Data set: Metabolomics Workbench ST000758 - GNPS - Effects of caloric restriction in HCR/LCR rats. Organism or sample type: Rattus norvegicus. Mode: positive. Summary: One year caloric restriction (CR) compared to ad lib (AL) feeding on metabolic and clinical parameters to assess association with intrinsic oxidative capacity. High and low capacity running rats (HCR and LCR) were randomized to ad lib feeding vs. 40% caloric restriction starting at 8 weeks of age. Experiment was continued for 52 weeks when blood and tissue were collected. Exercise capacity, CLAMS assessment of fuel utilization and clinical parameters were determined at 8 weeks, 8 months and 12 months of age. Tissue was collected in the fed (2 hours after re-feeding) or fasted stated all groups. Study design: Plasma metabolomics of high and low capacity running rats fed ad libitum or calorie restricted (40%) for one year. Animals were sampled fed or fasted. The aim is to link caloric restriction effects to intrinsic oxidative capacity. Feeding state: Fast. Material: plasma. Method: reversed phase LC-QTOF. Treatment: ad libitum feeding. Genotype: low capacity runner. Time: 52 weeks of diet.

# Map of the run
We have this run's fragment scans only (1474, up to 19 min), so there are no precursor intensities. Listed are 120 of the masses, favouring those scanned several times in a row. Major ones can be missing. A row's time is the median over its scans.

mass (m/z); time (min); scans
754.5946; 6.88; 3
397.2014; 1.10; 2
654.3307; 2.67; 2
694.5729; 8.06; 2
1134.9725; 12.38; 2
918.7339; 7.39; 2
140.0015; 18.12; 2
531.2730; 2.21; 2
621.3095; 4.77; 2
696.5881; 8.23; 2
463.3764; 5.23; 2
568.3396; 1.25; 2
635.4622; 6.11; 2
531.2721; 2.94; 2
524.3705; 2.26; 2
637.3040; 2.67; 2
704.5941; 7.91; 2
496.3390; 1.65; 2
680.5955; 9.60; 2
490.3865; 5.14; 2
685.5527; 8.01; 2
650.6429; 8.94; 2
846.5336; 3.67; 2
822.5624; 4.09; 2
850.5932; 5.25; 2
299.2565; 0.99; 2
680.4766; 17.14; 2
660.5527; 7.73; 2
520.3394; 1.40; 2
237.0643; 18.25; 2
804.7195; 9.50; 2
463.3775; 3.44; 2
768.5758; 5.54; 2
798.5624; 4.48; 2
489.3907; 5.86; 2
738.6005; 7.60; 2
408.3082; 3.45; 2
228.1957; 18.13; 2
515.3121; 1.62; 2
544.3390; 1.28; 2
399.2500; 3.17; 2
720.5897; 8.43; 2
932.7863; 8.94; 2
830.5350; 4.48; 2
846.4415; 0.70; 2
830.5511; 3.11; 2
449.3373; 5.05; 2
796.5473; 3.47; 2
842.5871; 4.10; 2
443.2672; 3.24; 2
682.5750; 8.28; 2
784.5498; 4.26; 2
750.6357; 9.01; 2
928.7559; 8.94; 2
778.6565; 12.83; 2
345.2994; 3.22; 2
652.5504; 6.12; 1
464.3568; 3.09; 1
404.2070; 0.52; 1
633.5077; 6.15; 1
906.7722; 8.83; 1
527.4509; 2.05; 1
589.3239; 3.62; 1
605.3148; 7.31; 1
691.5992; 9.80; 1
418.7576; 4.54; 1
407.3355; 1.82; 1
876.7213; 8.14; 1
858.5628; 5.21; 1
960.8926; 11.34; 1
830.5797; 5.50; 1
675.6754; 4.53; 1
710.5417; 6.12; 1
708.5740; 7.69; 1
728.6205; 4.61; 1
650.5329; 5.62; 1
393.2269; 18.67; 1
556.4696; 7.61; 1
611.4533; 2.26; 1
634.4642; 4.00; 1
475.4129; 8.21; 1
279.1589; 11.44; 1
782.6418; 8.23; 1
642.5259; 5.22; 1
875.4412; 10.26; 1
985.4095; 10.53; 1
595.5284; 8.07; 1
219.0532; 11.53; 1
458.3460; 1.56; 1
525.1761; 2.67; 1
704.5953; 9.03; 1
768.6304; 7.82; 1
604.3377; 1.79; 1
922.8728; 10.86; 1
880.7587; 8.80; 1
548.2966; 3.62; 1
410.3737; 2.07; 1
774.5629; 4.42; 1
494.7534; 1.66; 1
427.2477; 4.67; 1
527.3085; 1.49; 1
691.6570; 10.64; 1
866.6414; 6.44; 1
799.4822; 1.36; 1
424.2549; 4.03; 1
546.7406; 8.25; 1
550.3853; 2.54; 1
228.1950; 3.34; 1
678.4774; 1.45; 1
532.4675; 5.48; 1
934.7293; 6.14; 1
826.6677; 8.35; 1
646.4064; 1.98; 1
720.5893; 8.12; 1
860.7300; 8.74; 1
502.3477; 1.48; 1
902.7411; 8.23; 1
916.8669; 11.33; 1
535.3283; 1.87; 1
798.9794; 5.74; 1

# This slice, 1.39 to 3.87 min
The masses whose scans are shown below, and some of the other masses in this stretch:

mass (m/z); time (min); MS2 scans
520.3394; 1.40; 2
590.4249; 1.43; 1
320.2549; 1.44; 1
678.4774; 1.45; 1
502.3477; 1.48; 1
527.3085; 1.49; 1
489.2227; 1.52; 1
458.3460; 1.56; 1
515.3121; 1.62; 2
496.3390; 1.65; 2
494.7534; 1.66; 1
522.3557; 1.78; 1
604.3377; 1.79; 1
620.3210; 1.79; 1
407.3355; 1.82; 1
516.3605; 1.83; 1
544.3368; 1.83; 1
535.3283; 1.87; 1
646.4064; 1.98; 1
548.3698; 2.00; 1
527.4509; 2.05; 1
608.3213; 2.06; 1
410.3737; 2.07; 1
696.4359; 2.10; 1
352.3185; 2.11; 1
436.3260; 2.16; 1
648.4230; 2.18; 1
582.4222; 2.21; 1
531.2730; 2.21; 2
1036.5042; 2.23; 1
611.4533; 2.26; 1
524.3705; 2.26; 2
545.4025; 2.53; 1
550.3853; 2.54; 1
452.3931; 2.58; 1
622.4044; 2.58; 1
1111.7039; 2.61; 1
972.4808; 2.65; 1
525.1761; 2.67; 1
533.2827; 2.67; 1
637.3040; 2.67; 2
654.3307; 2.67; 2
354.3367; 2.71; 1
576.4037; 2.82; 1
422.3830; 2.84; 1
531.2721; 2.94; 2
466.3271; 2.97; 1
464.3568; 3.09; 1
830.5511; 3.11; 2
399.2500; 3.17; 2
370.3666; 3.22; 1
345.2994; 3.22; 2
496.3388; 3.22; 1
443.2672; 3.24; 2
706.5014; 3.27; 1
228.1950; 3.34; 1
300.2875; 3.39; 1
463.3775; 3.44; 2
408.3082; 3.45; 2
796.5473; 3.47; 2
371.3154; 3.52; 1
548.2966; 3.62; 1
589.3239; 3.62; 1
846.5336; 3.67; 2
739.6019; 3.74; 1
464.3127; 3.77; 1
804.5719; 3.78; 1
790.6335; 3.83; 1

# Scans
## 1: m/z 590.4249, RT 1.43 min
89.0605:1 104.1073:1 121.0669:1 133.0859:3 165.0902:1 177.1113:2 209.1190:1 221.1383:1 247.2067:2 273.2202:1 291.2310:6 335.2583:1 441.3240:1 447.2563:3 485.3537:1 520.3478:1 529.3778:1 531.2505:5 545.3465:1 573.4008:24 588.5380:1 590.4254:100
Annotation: C31H60NO9+; most likely C31H56O9 as [M+NH4]+. No structure assigned.
Chance of each structure for C31H56O9 [M+NH4]+:
- 43% CCCCCCCCCc1ccc(OCCOCCOCCOCCOCCOCCOCCOCCO)cc1
- 11% CCCCCCC(C)(C)c1ccc(OCCOCCOCCOCCOCCOCCOCCOCCO)cc1
- 4% CCCCC(CCCC)c1ccc(OCCOCCOCCOCCOCCOCCOCCOCCO)cc1
- 4% CCC(C)CCC(CC)c1ccc(OCCOCCOCCOCCOCCOCCOCCOCCO)cc1
- 38% something else
Peak assignments:
- 590.4254 C31H60NO9+ (precursor)
- 573.4008 C31H57O9+
- 291.2310 C19H31O2+
- 247.2067 C17H27O+

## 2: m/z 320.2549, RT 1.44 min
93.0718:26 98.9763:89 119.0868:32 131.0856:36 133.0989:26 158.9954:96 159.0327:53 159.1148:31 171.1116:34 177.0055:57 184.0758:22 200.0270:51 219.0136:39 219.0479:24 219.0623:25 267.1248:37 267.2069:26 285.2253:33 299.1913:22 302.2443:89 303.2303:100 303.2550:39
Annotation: Losses from the precursor: NH3 to 303.2303, H2O to 302.2443.

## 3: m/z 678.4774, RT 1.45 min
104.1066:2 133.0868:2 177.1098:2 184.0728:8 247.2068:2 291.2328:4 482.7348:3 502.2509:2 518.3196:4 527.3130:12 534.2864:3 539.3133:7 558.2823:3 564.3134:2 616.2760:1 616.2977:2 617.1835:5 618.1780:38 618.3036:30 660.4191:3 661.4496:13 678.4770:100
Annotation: Composition C35H68NO11+; not identified further. A better scan would help confirm this.

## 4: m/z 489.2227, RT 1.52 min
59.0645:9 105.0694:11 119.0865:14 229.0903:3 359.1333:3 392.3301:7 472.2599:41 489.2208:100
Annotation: Low-mass fragments fit 119.0865 C9H11+, 105.0694 C8H9+.

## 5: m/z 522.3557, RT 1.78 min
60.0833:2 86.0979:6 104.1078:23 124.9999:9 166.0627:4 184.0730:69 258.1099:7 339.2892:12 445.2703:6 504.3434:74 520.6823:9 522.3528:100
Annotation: lysophosphatidylcholine; LPC 18:1; C26H52NO7P; [M+H]+. Double-bond position and branching are not determined.
Peak assignments:
- 522.3528 C26H53NO7P+ (precursor)
- 504.3434 C26H51NO6P+
- 445.2703 C23H42O6P+
- 339.2892 C21H39O3+
- 258.1099 C8H21NO6P+
- 184.0730 C5H15NO4P+
- 166.0627 C5H13NO3P+
- 124.9999 C2H6O4P+
- 104.1078 C5H14NO+

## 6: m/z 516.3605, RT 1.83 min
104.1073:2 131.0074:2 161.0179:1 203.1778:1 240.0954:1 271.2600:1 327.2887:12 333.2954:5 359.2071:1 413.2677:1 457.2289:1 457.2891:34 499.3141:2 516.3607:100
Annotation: Losses from the precursor: C3H9N to 457.2891. Low-mass fragments fit 104.1073 C5H14NO+.

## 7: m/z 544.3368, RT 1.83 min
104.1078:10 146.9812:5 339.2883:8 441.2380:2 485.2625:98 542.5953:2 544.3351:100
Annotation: Comes out with scan 5, and together they fit one molecule, C26H52NO7P, as [M+H]+ there and [M+Na]+ here. So this ion is probably C26H52NNaO7P+.
Peak assignments:
- 544.3351 C26H52NNaO7P+ (precursor)
- 485.2625 C23H43NaO7P+
- 146.9812 C2H5NaO4P+
- 104.1078 C5H14NO+

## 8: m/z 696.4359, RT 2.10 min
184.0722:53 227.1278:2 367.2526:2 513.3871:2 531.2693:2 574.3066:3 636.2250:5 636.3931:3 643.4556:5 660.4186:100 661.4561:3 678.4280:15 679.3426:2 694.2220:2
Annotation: Losses from the precursor: H2O to 678.4280, 2 H2O to 660.4186.

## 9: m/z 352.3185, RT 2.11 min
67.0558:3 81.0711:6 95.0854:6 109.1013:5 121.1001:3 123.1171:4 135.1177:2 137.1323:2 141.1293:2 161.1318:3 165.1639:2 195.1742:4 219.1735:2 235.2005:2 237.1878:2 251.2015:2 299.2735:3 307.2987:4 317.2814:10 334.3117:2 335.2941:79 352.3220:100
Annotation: Composition C22H42NO2+; not identified further.
Peak assignments:
- 352.3220 C22H42NO2+ (precursor)
- 335.2941 C22H39O2+
- 307.2987 C21H39O+
- 195.1742 C13H23O+
- 123.1171 C9H15+
- 109.1013 C8H13+
- 95.0854 C7H11+

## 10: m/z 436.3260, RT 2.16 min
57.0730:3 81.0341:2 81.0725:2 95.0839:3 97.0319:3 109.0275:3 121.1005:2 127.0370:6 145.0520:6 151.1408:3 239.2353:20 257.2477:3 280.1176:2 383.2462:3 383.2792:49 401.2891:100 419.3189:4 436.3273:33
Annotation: Formula candidates: C22H46NO7+, score 0.58. Assuming C22H46NO7+: assigned product ions: 401.2891 C22H41O6+, 383.2792 C22H39O5+. Losses from the precursor: H2O + NH3 to 401.2891.

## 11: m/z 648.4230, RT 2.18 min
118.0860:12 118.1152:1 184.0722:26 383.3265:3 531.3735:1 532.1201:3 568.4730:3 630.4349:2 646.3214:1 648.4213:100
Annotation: C33H63NO9P+; most likely C33H62NO9P as [M+H]+. No structure assigned.
Peak assignments:
- 648.4213 C33H63NO9P+ (precursor)
- 118.0860 C5H12NO2+

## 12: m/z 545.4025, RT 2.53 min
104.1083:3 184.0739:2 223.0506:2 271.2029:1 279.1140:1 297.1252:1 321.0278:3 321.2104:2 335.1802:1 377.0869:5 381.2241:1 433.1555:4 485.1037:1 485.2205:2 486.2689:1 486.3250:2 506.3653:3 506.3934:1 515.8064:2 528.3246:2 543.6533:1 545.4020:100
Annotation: Ion formula probably C28H58NaO8+. This ion alone may not settle the call.

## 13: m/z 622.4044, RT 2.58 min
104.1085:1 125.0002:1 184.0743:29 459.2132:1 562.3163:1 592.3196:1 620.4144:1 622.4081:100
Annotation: C31H61NO9P+; most likely C31H61NO9P as [M]+. No structure assigned.
Peak assignments:
- 622.4081 C31H61NO9P+ (precursor)
- 184.0743 C5H15NO4P+

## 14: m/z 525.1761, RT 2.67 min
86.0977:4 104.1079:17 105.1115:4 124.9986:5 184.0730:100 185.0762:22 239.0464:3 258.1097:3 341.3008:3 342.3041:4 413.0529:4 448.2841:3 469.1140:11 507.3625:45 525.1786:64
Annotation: Losses from the precursor: C4H8 to 469.1140. Low-mass fragments fit 104.1079 C5H14NO+. Commonly read as 104.1079 (choline), though other structures fit.

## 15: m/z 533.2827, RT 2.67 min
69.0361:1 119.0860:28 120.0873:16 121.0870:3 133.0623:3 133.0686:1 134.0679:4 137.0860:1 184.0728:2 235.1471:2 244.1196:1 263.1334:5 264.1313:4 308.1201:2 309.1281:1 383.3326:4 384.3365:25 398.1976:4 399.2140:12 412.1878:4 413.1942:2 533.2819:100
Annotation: Low-mass fragments fit 121.0870 C5H13O3+, 119.0860 C9H11+.

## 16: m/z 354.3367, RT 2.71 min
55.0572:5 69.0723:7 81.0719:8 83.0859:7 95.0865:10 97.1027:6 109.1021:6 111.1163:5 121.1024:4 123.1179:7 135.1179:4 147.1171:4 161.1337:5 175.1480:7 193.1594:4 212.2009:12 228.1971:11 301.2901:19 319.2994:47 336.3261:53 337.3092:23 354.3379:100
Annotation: Composition C22H44NO2+; not identified further.
Peak assignments:
- 354.3379 C22H44NO2+ (precursor)
- 337.3092 C22H41O2+
- 336.3261 C22H42NO+
- 319.2994 C22H39O+
- 301.2901 C22H37+
- 228.1971 C13H26NO2+
- 212.2009 C13H26NO+
- 193.1594 C13H21O+
- 175.1480 C13H19+
- 147.1171 C11H15+
- 135.1179 C10H15+
- 123.1179 C9H15+
- 111.1163 C8H15+
- 109.1021 C8H13+
- 95.0865 C7H11+
- 83.0859 C6H11+

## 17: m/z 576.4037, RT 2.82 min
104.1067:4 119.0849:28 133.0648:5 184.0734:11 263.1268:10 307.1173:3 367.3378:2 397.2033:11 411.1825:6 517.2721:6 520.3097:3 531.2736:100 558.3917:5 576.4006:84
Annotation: Ion formula probably C30H59NO7P+.

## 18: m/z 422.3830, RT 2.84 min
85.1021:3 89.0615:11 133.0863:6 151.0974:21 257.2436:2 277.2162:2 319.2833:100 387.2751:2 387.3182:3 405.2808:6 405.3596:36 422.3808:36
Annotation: C23H52NO5+; most likely C23H48O5 as [M+NH4]+. No structure assigned.
Peak assignments:
- 422.3808 C23H52NO5+ (precursor)
- 405.3596 C23H49O5+
- 319.2833 C18H39O4+
- 151.0974 C6H15O4+

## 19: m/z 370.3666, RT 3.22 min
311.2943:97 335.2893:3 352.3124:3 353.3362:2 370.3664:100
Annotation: Composition C23H48NO2+; not identified further.
Peak assignments:
- 370.3664 C23H48NO2+ (precursor)
- 311.2943 C20H39O2+

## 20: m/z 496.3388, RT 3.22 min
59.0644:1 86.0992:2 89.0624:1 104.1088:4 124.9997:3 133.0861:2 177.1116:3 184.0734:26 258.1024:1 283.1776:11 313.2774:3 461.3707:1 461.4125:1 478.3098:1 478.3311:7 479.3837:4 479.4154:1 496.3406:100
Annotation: Composition C24H51NO7P+; not identified further.
Peak assignments:
- 496.3406 C24H51NO7P+ (precursor)
- 478.3311 C24H49NO6P+
- 313.2774 C22H35N+•
- 184.0734 C5H15NO4P+
- 124.9997 C2H6O4P+

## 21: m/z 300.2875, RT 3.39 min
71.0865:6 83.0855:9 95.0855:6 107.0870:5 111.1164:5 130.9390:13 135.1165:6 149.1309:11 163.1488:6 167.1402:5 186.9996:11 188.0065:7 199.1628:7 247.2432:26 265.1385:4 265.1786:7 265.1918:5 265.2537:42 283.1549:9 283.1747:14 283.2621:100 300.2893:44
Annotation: Composition C18H38NO2+; not identified further.
Peak assignments:
- 300.2893 C18H38NO2+ (precursor)
- 283.2621 C18H35O2+
- 265.2537 C18H33O+
- 247.2432 C18H31+
- 163.1488 C12H19+
- 135.1165 C10H15+
- 111.1164 C8H15+
- 95.0855 C7H11+
- 83.0855 C6H11+
- 71.0865 C5H11+

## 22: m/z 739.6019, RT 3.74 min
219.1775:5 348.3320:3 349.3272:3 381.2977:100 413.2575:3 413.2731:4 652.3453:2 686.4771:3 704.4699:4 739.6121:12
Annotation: Composition C42H84NaO8+; not identified further.
Peak assignments:
- 739.6121 C42H84NaO8+ (precursor)
- 381.2977 C21H42NaO4+

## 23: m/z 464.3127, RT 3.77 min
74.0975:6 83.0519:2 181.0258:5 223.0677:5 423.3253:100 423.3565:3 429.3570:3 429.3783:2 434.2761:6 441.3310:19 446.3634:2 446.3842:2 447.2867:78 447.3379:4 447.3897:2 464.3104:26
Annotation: Ion formula probably C23H47NO6P+. This spectrum alone may not be enough to confirm it.

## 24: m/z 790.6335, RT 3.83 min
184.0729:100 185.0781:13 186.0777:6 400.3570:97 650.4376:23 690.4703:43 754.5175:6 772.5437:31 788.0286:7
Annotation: Level 3: PC 36:0 | C44H88NO8P | [M+H]+.
Peak assignments:
- 400.3570 C27H46NO+
- 184.0729 C5H15NO4P+

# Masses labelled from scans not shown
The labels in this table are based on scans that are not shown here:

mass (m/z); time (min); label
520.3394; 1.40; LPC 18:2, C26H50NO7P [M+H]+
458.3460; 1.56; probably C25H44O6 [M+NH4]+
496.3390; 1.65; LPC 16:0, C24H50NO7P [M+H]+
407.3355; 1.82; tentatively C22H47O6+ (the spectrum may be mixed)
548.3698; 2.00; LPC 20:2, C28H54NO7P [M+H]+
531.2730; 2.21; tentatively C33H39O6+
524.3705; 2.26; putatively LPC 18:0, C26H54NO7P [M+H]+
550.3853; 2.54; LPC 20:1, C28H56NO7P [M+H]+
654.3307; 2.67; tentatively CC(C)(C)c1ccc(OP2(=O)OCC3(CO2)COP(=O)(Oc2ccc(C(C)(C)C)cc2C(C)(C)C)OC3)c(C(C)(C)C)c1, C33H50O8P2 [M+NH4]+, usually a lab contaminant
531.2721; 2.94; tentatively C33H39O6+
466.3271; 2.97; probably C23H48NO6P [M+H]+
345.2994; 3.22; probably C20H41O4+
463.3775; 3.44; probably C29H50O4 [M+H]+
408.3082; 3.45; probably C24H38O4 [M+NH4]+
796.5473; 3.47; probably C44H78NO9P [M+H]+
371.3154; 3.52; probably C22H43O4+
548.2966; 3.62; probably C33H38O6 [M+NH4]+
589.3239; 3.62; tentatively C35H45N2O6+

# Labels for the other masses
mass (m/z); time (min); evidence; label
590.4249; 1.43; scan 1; probably C31H56O9 [M+NH4]+
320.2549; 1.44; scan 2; unlabelled
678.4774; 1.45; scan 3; probably C35H68NO11+
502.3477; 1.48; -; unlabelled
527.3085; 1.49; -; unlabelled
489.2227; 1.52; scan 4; unlabelled
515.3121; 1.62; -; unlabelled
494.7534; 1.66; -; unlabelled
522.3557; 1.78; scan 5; LPC 18:1, C26H52NO7P [M+H]+
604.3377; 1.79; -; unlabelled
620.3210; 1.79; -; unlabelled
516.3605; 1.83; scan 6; unlabelled
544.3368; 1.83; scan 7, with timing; probably [M+Na]+ of the molecule that gives 522.3557 (LPC 18:1)
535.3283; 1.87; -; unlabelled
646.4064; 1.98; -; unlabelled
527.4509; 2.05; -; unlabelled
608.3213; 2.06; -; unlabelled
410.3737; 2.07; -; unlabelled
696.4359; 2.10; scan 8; unlabelled
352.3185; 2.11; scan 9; C22H42NO2+
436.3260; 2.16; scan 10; unlabelled
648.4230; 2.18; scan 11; probably C33H62NO9P [M+H]+
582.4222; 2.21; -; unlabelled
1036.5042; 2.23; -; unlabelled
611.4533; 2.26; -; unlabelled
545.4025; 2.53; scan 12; tentatively C28H58NaO8+
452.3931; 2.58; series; probably an ethoxylated polymer, one of a series with steps of C2H4O
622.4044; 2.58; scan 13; probably C31H61NO9P [M]+
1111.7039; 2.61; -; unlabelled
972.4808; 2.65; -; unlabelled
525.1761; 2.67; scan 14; unlabelled
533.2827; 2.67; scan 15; unlabelled
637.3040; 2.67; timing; probably [M+H]+ of the molecule that gives 654.3307 (C33H50O8P2), usually a lab contaminant
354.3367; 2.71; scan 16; C22H44NO2+
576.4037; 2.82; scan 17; tentatively C30H59NO7P+
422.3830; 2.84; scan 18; probably C23H48O5 [M+NH4]+
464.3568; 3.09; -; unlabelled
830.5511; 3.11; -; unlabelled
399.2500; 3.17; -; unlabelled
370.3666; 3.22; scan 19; C23H48NO2+
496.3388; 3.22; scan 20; C24H51NO7P+
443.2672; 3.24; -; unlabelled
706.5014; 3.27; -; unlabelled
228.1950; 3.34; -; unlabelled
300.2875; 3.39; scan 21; C18H38NO2+
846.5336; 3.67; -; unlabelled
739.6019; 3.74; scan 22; C42H84NaO8+
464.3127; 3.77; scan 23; tentatively C23H47NO6P+
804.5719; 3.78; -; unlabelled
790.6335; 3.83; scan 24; PC 36:0, C44H88NO8P [M+H]+

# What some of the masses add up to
- At 1.78 min, 2 masses probably come from one molecule, LPC 18:1 (C26H52NO7P): 522.3557 [M+H]+ and 544.3368 [M+Na]+.
- At 2.67 min, 2 masses probably come from one molecule, tentatively CC(C)(C)c1ccc(OP2(=O)OCC3(CO2)COP(=O)(Oc2ccc(C(C)(C)C)cc2C(C)(C)C)OC3)c(C(C)(C)C)c1 (C33H50O8P2), usually a lab contaminant: 654.3307 [M+NH4]+ and 637.3040 [M+H]+.